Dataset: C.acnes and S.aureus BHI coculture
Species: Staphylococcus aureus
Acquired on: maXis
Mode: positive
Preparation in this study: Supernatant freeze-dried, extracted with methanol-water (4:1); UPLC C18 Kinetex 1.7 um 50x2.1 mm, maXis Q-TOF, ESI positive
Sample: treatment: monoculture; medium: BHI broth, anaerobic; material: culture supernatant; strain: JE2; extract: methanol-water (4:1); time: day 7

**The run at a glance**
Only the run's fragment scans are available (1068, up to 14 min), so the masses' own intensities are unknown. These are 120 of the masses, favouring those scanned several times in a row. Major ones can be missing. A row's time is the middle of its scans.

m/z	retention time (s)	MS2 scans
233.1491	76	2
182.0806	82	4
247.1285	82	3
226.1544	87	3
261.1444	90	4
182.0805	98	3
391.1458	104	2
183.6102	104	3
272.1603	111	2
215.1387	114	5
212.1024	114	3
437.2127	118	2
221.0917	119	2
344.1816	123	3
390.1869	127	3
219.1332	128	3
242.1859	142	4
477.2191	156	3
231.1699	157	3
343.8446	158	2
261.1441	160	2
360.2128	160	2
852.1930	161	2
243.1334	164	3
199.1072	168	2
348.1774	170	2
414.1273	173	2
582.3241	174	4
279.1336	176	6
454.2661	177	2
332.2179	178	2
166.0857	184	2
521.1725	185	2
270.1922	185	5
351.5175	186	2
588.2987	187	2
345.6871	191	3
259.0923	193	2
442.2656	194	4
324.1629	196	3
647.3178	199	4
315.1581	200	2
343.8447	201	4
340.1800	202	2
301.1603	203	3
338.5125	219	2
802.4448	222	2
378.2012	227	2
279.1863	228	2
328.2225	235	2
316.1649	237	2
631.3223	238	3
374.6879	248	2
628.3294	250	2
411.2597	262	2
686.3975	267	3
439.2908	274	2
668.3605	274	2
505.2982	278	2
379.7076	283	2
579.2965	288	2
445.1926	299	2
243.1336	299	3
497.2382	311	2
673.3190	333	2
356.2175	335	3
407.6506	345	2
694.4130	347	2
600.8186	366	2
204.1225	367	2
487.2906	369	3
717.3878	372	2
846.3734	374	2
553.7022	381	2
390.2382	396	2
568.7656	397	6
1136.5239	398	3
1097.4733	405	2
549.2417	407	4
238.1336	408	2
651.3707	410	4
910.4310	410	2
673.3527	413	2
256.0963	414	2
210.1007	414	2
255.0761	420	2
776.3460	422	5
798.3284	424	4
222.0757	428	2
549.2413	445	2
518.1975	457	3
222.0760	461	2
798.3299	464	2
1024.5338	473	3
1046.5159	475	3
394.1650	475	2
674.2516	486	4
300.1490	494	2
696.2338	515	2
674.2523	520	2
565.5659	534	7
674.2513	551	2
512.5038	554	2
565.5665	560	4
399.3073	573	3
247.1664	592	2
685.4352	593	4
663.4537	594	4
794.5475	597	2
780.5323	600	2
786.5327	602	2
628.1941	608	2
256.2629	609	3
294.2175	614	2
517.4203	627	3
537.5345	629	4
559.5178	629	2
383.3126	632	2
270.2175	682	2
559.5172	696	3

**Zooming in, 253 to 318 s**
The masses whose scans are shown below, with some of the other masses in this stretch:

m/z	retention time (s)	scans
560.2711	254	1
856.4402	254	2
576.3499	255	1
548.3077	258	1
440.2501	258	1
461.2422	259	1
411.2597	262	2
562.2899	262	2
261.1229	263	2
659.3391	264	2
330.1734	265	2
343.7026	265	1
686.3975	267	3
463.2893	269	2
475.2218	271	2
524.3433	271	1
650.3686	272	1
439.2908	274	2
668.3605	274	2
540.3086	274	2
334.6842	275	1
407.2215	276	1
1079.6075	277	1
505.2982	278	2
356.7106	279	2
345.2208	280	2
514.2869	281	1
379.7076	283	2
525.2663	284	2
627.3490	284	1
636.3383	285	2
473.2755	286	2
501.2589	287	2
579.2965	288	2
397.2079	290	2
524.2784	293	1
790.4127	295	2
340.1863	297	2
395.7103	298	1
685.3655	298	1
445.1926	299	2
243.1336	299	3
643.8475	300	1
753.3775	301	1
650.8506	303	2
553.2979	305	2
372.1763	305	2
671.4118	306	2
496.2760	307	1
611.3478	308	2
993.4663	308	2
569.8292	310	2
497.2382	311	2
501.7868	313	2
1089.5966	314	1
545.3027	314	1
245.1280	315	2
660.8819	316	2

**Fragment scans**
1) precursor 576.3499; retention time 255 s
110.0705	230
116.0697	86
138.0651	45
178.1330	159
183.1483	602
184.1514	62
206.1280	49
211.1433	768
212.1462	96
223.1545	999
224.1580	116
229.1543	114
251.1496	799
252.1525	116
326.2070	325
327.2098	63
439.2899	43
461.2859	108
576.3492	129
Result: Ion C28H46N7O6+, likely [M+H]+ of C28H45N7O6; structure open. Likely class: Polypeptides.
Fragment ions: 576.3492 = C28H46N7O6+ precursor; 439.2899 = C22H39N4O5+; 251.1496 = C12H19N4O2+; 229.1543 = C11H21N2O3+; 223.1545 = C11H19N4O+; 211.1433 = C11H19N2O2+; 206.1280 = C11H16N3O+; 183.1483 = C10H19N2O+; 178.1330 = C10H16N3+; 138.0651 = C6H8N3O+; 116.0697 = C5H10NO2+; 110.0705 = C5H8N3+
Candidates for C28H45N7O6 [M+H]+, with the chance of each: CC(C)CC(NC(=O)C1CCCN1C(=O)C(CC(C)C)NC(=O)C(N)Cc1cnc[nH]1)C(=O)N1CCCC1C(=O)O, p=13%; CCC(C)C(NC(=O)C1CCCN1C(=O)C(NC(=O)C(N)Cc1cnc[nH]1)C(C)CC)C(=O)N1CCCC1C(=O)O (in silico), p=4%; CCC(C)C(NC(=O)C(N)Cc1cnc[nH]1)C(=O)N1CCCC1C(=O)NC(CC(C)C)C(=O)N1CCCC1C(=O)O (in silico), p=3%; not listed, p=80%

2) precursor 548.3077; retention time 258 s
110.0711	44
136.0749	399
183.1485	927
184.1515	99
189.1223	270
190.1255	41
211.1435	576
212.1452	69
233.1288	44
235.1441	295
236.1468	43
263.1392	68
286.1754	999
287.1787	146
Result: Composition C27H42N5O7+; not identified further. Likely class: Polypeptides.
Fragment ions: 286.1754 = C13H24N3O4+; 211.1435 = C11H19N2O2+; 189.1223 = C8H17N2O3+; 183.1485 = C10H19N2O+; 136.0749 = C8H10NO+; 110.0711 = C5H8N3+

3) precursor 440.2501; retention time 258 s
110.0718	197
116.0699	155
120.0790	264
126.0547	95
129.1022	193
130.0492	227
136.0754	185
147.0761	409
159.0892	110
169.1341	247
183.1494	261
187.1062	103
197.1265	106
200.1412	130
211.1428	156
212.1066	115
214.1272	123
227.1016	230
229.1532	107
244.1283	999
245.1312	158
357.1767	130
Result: Ion C20H34N5O6+, likely [M+H]+ of C20H33N5O6; structure open.
Fragment ions: 357.1767 = C15H25N4O6+ (C5H9N lost); 244.1283 = C10H18N3O4+; 229.1532 = C11H21N2O3+; 227.1016 = C10H15N2O4+; 212.1066 = C14H14NO+; 211.1428 = C11H19N2O2+; 197.1265 = C8H15N5O+•; 187.1062 = C8H15N2O3+; 147.0761 = C5H11N2O3+; 136.0754 = C8H10NO+; 130.0492 = C5H8NO3+; 129.1022 = C6H13N2O+; 126.0547 = C6H8NO2+; 116.0699 = C5H10NO2+
Candidates for C20H33N5O6 [M+H]+, with the chance of each: CC(C)C(NC(=O)C1CCCN1)C(=O)N1CCCC1C(=O)NC(CCC(N)=O)C(=O)O (in silico), p=16%; not listed, p=84%

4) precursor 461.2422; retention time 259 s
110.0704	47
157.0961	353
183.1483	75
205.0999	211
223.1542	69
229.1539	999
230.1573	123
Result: Composition C20H37N4O6S+; not identified further. Likely class: Carboxylic acids and derivatives.
Fragment ions: 229.1539 = C11H21N2O3+; 223.1542 = C11H19N4O+; 183.1483 = C10H19N2O+; 157.0961 = C7H13N2O2+; 110.0704 = C5H8N3+

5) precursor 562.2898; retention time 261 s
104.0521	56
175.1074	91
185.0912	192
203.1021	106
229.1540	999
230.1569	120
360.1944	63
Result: Ion C24H44N5O8S+, likely [M+H]+ of C24H43N5O8S; structure open.
Fragment ions: 360.1944 = C16H30N3O4S+; 229.1540 = C11H21N2O3+; 203.1021 = C8H15N2O4+; 185.0912 = C8H13N2O3+; 175.1074 = C7H15N2O3+; 104.0521 = C4H10NS+

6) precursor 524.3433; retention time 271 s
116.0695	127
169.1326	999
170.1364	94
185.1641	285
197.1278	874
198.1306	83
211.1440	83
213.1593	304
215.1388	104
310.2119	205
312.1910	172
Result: Ion C26H46N5O6+, likely [M+H]+ of C26H45N5O6; structure open.
Fragment ions: 312.1910 = C15H26N3O4+; 310.2119 = C16H28N3O3+; 215.1388 = C10H19N2O3+; 213.1593 = C11H21N2O2+; 211.1440 = C11H19N2O2+; 197.1278 = C10H17N2O2+; 185.1641 = C10H21N2O+; 169.1326 = C9H17N2O+; 116.0695 = C5H10NO2+
Candidates for C26H45N5O6 [M+H]+, with the chance of each: CC(C)CC(NC(=O)C(N)C(C)C)C(=O)N1CCCC1C(=O)NC(C(=O)N1CCCC1C(=O)O)C(C)C, p=45%; CCC(C)C(NC(=O)C(N)C(C)C)C(=O)N1CCCC1C(=O)NC(C(=O)N1CCCC1C(=O)O)C(C)C (in silico), p=5%; not listed, p=50%

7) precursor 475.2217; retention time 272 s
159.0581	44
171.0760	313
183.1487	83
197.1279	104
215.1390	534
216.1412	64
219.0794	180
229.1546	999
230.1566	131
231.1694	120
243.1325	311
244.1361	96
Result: Tentative composition C20H35N4O7S+.
Fragment ions: 243.1325 = C11H19N2O4+; 231.1694 = C11H23N2O3+; 229.1546 = C11H21N2O3+; 215.1390 = C10H19N2O3+; 197.1279 = C10H17N2O2+; 183.1487 = C10H19N2O+; 171.0760 = C7H11N2O3+; 159.0581 = C6H11N2OS+

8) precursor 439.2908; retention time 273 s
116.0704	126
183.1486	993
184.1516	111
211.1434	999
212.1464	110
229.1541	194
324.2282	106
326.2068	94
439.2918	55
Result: Ion C22H39N4O5+, likely [M+H]+ of C22H38N4O5; structure open.
Fragment ions: 439.2918 = C22H39N4O5+ precursor; 326.2068 = C16H28N3O4+; 229.1541 = C11H21N2O3+; 211.1434 = C11H19N2O2+; 183.1486 = C10H19N2O+; 116.0704 = C5H10NO2+
Candidates for C22H38N4O5 [M+H]+, with the chance of each: CC(C)CC(N)C(=O)N1CCCC1C(=O)NC(CC(C)C)C(=O)N1CCCC1C(=O)O (in silico), p=7%; CCC(C)C(N)C(=O)N1CCCC1C(=O)NC(CC(C)C)C(=O)N1CCCC1C(=O)O (in silico), p=4%; CCC(C)C(NC(=O)C1CCCN1C(=O)C(N)CC(C)C)C(=O)N1CCCC1C(=O)O (in silico), p=3%; not listed, p=86%

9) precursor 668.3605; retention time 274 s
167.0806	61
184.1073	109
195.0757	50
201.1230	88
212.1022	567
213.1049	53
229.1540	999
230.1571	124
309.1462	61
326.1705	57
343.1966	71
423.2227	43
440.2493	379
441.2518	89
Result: Ion C30H50N7O10+, likely [M+H]+ of C30H49N7O10; structure open. Likely class: Peptidomimetics.
Fragment ions: 440.2493 = C20H34N5O6+; 423.2227 = C20H31N4O6+; 343.1966 = C15H27N4O5+; 309.1462 = C20H21O3+; 229.1540 = C11H21N2O3+; 212.1022 = C9H14N3O3+; 201.1230 = C9H17N2O3+; 195.0757 = C9H11N2O3+; 184.1073 = C8H14N3O2+; 167.0806 = C8H11N2O2+

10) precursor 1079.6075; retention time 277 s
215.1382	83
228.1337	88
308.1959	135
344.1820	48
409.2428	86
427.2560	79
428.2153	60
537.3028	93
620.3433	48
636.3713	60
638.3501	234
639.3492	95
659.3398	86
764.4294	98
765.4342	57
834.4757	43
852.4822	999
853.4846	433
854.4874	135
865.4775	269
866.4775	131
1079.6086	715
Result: Ion C49H83N12O15+, likely [M+H]+ of C49H82N12O15; structure open. Likely class: Polypeptides. This scan alone may not settle the call.
Fragment ions: 1079.6086 = C49H83N12O15+ precursor; 344.1820 = C16H22N7O2+; 308.1959 = C16H26N3O3+; 228.1337 = C10H18N3O3+; 215.1382 = C10H19N2O3+
Candidates for C49H82N12O15 [M+H]+, with the chance of each: CCC(C)C(NC(=O)C(N)CC(N)=O)C(=O)N1CCCC1C(=O)N1CCCC1C(=O)NC(CC(C)C)C(=O)NC(C(=O)NC(CCC(N)=O)C(=O)NC(C(=O)N1CCCC1C(=O)NC(C(=O)O)C(C)C)C(C)O)C(C)O, p=28%; not listed, p=72%

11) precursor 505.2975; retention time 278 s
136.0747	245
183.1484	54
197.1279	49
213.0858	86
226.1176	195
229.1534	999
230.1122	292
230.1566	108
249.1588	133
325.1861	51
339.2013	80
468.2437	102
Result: Formula: undetermined. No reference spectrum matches.

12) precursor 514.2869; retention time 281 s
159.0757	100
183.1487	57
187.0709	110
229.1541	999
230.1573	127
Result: Composition C23H40N5O8+; not identified further.
Fragment ions: 229.1541 = C11H21N2O3+; 187.0709 = C7H11N2O4+; 183.1487 = C10H19N2O+; 159.0757 = C6H11N2O3+

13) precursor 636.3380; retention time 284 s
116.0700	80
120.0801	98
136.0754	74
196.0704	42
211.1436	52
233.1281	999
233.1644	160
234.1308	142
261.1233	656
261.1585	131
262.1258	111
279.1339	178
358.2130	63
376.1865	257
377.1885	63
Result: Ion C34H46N5O7+, likely [M+H]+ of C34H45N5O7; structure open.
Fragment ions: 279.1339 = C14H19N2O4+; 261.1585 = C15H21N2O2+; 261.1233 = C14H17N2O3+; 233.1644 = C14H21N2O+; 233.1281 = C13H17N2O2+; 211.1436 = C11H19N2O2+; 196.0704 = C8H10N3O3+; 136.0754 = C8H10NO+; 120.0801 = C8H10N+; 116.0700 = C5H10NO2+
Candidates for C34H45N5O7 [M+H]+, with the chance of each: CCC(C)C(NC(=O)C(N)Cc1ccccc1)C(=O)N1CCCC1C(=O)NC(Cc1ccc(O)cc1)C(=O)N1CCCC1C(=O)O (in silico), p=7%; CC(C)CC(NC(=O)C(N)Cc1ccccc1)C(=O)N1CCCC1C(=O)NC(Cc1ccc(O)cc1)C(=O)N1CCCC1C(=O)O (in silico), p=5%; not listed, p=88%

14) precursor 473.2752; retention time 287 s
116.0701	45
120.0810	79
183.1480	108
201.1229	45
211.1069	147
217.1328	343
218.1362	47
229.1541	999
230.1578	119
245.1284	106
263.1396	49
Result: Ion C25H37N4O5+, likely [M+H]+ of C25H36N4O5; structure open. Likely class: Polypeptides.
Fragment ions: 245.1284 = C14H17N2O2+; 229.1541 = C11H21N2O3+; 217.1328 = C13H17N2O+; 211.1069 = C10H15N2O3+; 201.1229 = C9H17N2O3+; 183.1480 = C10H19N2O+; 120.0810 = C8H10N+; 116.0701 = C5H10NO2+
Candidates for C25H36N4O5 [M+H]+, with the chance of each: CCC(C)C(NC(=O)C1CCCN1C(=O)C(Cc1ccccc1)NC(=O)C1CCCN1)C(=O)O (in silico), p=19%; CC(C)CC(NC(=O)C1CCCN1C(=O)C(Cc1ccccc1)NC(=O)C1CCCN1)C(=O)O (in silico), p=3%; not listed, p=78%

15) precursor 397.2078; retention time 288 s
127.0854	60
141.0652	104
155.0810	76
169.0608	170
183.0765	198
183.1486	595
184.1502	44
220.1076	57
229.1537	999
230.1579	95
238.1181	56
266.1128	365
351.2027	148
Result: Ion C18H29N4O6+, likely [M+H]+ of C18H28N4O6; structure open. Likely class: Polypeptides.
Fragment ions: 266.1128 = C12H16N3O4+; 238.1181 = C11H16N3O3+; 229.1537 = C11H21N2O3+; 220.1076 = C11H14N3O2+; 183.1486 = C10H19N2O+; 183.0765 = C8H11N2O3+; 169.0608 = C7H9N2O3+; 155.0810 = C7H11N2O2+; 141.0652 = C6H9N2O2+; 127.0854 = C6H11N2O+
Candidates for C18H28N4O6 [M+H]+, with the chance of each: CCC(C)C(NC(=O)C1CCCN1C(=O)CNC(=O)C1CCC(=O)N1)C(=O)O (in silico), p=18%; CC(C)CC(NC(=O)C1CCCN1C(=O)CNC(=O)C1CCC(=O)N1)C(=O)O (in silico), p=5%; not listed, p=77%

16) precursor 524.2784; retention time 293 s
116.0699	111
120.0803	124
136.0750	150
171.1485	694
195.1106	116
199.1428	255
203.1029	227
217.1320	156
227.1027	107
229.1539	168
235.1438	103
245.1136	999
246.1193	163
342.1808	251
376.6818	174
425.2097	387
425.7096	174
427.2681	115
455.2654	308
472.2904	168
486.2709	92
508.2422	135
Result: Fragments with one fitting formula: 171.1485 C9H19N2O+, 136.0750 C8H10NO+, 120.0803 C8H10N+, 116.0699 C5H10NO2+. Formula: undetermined. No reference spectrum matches.

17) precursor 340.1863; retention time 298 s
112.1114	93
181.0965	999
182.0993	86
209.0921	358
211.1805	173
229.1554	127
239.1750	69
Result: Ion C16H26N3O5+, likely [M+H]+ of C16H25N3O5; structure open.
Fragment ions: 239.1750 = C13H23N2O2+; 229.1554 = C14H19N3+•; 209.0921 = C10H13N2O3+; 181.0965 = C9H13N2O2+; 112.1114 = C7H14N+

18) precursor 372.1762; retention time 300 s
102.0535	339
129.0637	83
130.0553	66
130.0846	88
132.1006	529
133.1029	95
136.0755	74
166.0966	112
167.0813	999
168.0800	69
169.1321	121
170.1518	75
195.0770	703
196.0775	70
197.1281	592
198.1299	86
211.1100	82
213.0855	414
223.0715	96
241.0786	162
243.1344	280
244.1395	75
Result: Composition C16H26N3O7+; not identified further.
Fragment ions: 213.0855 = C9H13N2O4+; 211.1100 = C15H15O+; 197.1281 = C10H17N2O2+; 169.1321 = C9H17N2O+; 168.0800 = C12H10N+; 167.0813 = C8H11N2O2+; 166.0966 = C8H12N3O+; 136.0755 = C8H10NO+; 132.1006 = C6H14NO2+

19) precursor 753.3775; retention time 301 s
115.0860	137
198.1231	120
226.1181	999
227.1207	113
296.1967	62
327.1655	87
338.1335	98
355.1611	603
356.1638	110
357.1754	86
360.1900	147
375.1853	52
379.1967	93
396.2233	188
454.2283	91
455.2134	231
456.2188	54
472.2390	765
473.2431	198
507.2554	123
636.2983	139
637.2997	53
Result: Ion C33H53N8O12+, likely [M+H]+ of C33H52N8O12; structure open.
Fragment ions: 472.2390 = C20H34N5O8+; 454.2283 = C20H32N5O7+; 396.2233 = C18H30N5O5+; 226.1181 = C10H16N3O3+; 198.1231 = C9H16N3O2+; 115.0860 = C5H11N2O+

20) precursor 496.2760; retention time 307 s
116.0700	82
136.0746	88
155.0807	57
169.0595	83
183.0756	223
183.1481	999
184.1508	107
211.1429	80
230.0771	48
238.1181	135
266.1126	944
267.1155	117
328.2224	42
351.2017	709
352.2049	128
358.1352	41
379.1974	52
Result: Ion C23H38N5O7+, likely [M+H]+ of C23H37N5O7; structure open. Likely class: Polypeptides.
Fragment ions: 358.1352 = C13H20N5O7+; 351.2017 = C17H27N4O4+; 328.2224 = C16H30N3O4+; 266.1126 = C12H16N3O4+; 238.1181 = C11H16N3O3+; 211.1429 = C11H19N2O2+; 183.1481 = C10H19N2O+; 183.0756 = C8H11N2O3+; 169.0595 = C7H9N2O3+; 155.0807 = C7H11N2O2+; 136.0746 = C8H10NO+; 116.0700 = C5H10NO2+
Candidates for C23H37N5O7 [M+H]+, with the chance of each: CCC(C)C(NC(=O)C1CCCN1C(=O)CNC(=O)C1CCC(=O)N1)C(=O)NC(C(=O)O)C(C)C (in silico), p=8%; CC(C)CC(NC(=O)C1CCCN1C(=O)CNC(=O)C1CCC(=O)N1)C(=O)NC(C(=O)O)C(C)C (in silico), p=5%; not listed, p=87%

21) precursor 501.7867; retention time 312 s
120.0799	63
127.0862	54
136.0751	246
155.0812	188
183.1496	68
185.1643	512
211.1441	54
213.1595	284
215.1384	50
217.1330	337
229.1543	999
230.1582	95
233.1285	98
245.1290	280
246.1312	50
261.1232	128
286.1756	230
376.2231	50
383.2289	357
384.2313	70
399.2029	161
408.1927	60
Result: Fragments with one fitting formula: 155.0812 C7H11N2O2+, 136.0751 C8H10NO+, 127.0862 C6H11N2O+, 120.0799 C8H10N+. Formula: undetermined. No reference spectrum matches.

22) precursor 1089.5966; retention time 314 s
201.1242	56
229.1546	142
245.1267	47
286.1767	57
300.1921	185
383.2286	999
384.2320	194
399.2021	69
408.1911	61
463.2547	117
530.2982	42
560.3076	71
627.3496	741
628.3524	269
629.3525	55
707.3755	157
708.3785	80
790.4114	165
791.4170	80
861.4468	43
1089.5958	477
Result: [M+H]+ of C55H80N10O13; a weak lead is CCC(C)C(NC(=O)C1CCCN1C(=O)CNC(=O)C1CCCN1C(=O)C(Cc1ccccc1)NC(=O)C1CCCN1C(=O)C(Cc1ccc(O)cc1)NC(=O)C(NC(=O)C(CC(C)C)NC(=O)C(N)CO)C(C)C)C(=O)O or something close to it.
Fragment ions: 1089.5958 = C55H81N10O13+ precursor; 300.1921 = C15H22N7+; 286.1767 = C14H20N7+; 245.1267 = C14H17N2O2+; 229.1546 = C11H21N2O3+

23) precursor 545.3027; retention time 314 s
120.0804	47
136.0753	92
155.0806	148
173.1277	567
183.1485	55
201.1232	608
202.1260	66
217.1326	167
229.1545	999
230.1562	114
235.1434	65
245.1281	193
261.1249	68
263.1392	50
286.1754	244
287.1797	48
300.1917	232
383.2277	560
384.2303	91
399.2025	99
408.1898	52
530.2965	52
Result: Fragments with one fitting formula: 173.1277 C8H17N2O2+, 155.0806 C7H11N2O2+, 136.0753 C8H10NO+. Tentative formulas, best first: C30H45N2O5S+ 0.19. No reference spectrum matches.

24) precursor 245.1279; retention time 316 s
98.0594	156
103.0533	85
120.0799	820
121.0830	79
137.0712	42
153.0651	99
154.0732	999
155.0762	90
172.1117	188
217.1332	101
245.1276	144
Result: Composition C14H17N2O2+; not identified further. Likely class: Carboxylic acids and derivatives.
Fragment ions: 245.1276 = C14H17N2O2+ precursor; 217.1332 = C13H17N2O+ (CO lost); 172.1117 = C12H14N+ (C2H3NO2 lost); 154.0732 = C7H10N2O2+•; 153.0651 = C7H9N2O2+ (C7H8 lost); 137.0712 = C7H9N2O+; 120.0799 = C8H10N+; 103.0533 = C8H7+; 98.0594 = C5H8NO+

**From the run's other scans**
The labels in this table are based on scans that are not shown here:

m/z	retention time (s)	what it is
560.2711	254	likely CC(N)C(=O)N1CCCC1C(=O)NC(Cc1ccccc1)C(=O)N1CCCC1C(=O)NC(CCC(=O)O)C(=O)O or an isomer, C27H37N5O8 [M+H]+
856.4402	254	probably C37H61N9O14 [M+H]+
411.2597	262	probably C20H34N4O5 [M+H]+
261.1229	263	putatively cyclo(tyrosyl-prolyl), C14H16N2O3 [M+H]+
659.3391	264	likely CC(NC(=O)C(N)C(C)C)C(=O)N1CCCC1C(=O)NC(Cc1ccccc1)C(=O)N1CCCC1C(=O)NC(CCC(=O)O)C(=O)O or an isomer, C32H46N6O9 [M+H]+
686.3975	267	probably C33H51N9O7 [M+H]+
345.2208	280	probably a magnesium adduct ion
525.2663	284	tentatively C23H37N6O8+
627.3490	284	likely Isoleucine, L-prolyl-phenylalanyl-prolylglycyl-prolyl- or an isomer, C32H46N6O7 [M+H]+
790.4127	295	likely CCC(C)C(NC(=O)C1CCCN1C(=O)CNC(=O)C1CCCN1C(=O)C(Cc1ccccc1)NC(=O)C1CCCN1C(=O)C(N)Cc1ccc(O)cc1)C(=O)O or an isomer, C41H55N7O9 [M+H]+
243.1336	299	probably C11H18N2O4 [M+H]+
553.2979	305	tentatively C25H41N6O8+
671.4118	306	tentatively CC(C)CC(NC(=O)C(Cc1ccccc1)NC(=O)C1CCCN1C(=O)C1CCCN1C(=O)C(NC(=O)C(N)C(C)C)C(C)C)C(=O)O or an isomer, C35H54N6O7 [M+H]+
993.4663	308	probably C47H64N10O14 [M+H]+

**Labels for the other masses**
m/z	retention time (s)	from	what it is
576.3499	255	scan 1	probably C28H45N7O6 [M+H]+
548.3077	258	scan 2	C27H42N5O7+
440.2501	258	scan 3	probably C20H33N5O6 [M+H]+
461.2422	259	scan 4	C20H37N4O6S+
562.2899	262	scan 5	probably C24H43N5O8S [M+H]+
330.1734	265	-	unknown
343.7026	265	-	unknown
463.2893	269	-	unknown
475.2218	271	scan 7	tentatively C20H35N4O7S+
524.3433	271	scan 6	probably C26H45N5O6 [M+H]+
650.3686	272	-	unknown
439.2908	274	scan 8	probably C22H38N4O5 [M+H]+
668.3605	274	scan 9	probably C30H49N7O10 [M+H]+
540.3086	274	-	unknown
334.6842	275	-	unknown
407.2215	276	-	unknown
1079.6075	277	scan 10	probably C49H82N12O15 [M+H]+
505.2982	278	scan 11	unknown
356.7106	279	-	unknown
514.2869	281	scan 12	C23H40N5O8+
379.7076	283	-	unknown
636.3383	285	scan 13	probably C34H45N5O7 [M+H]+
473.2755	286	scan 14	probably C25H36N4O5 [M+H]+
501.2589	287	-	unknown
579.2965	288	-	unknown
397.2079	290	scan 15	probably C18H28N4O6 [M+H]+
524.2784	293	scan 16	unknown
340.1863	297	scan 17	probably C16H25N3O5 [M+H]+
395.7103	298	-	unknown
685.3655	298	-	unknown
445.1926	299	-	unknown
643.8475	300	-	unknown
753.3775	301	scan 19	probably C33H52N8O12 [M+H]+
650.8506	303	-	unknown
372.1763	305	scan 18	C16H26N3O7+
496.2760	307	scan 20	probably C23H37N5O7 [M+H]+
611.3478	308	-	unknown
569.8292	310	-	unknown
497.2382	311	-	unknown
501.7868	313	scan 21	unknown
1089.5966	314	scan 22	tentatively CCC(C)C(NC(=O)C1CCCN1C(=O)CNC(=O)C1CCCN1C(=O)C(Cc1ccccc1)NC(=O)C1CCCN1C(=O)C(Cc1ccc(O)cc1)NC(=O)C(NC(=O)C(CC(C)C)NC(=O)C(N)CO)C(C)C)C(=O)O or an isomer, C55H80N10O13 [M+H]+
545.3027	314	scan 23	unknown
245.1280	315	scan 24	C14H17N2O2+
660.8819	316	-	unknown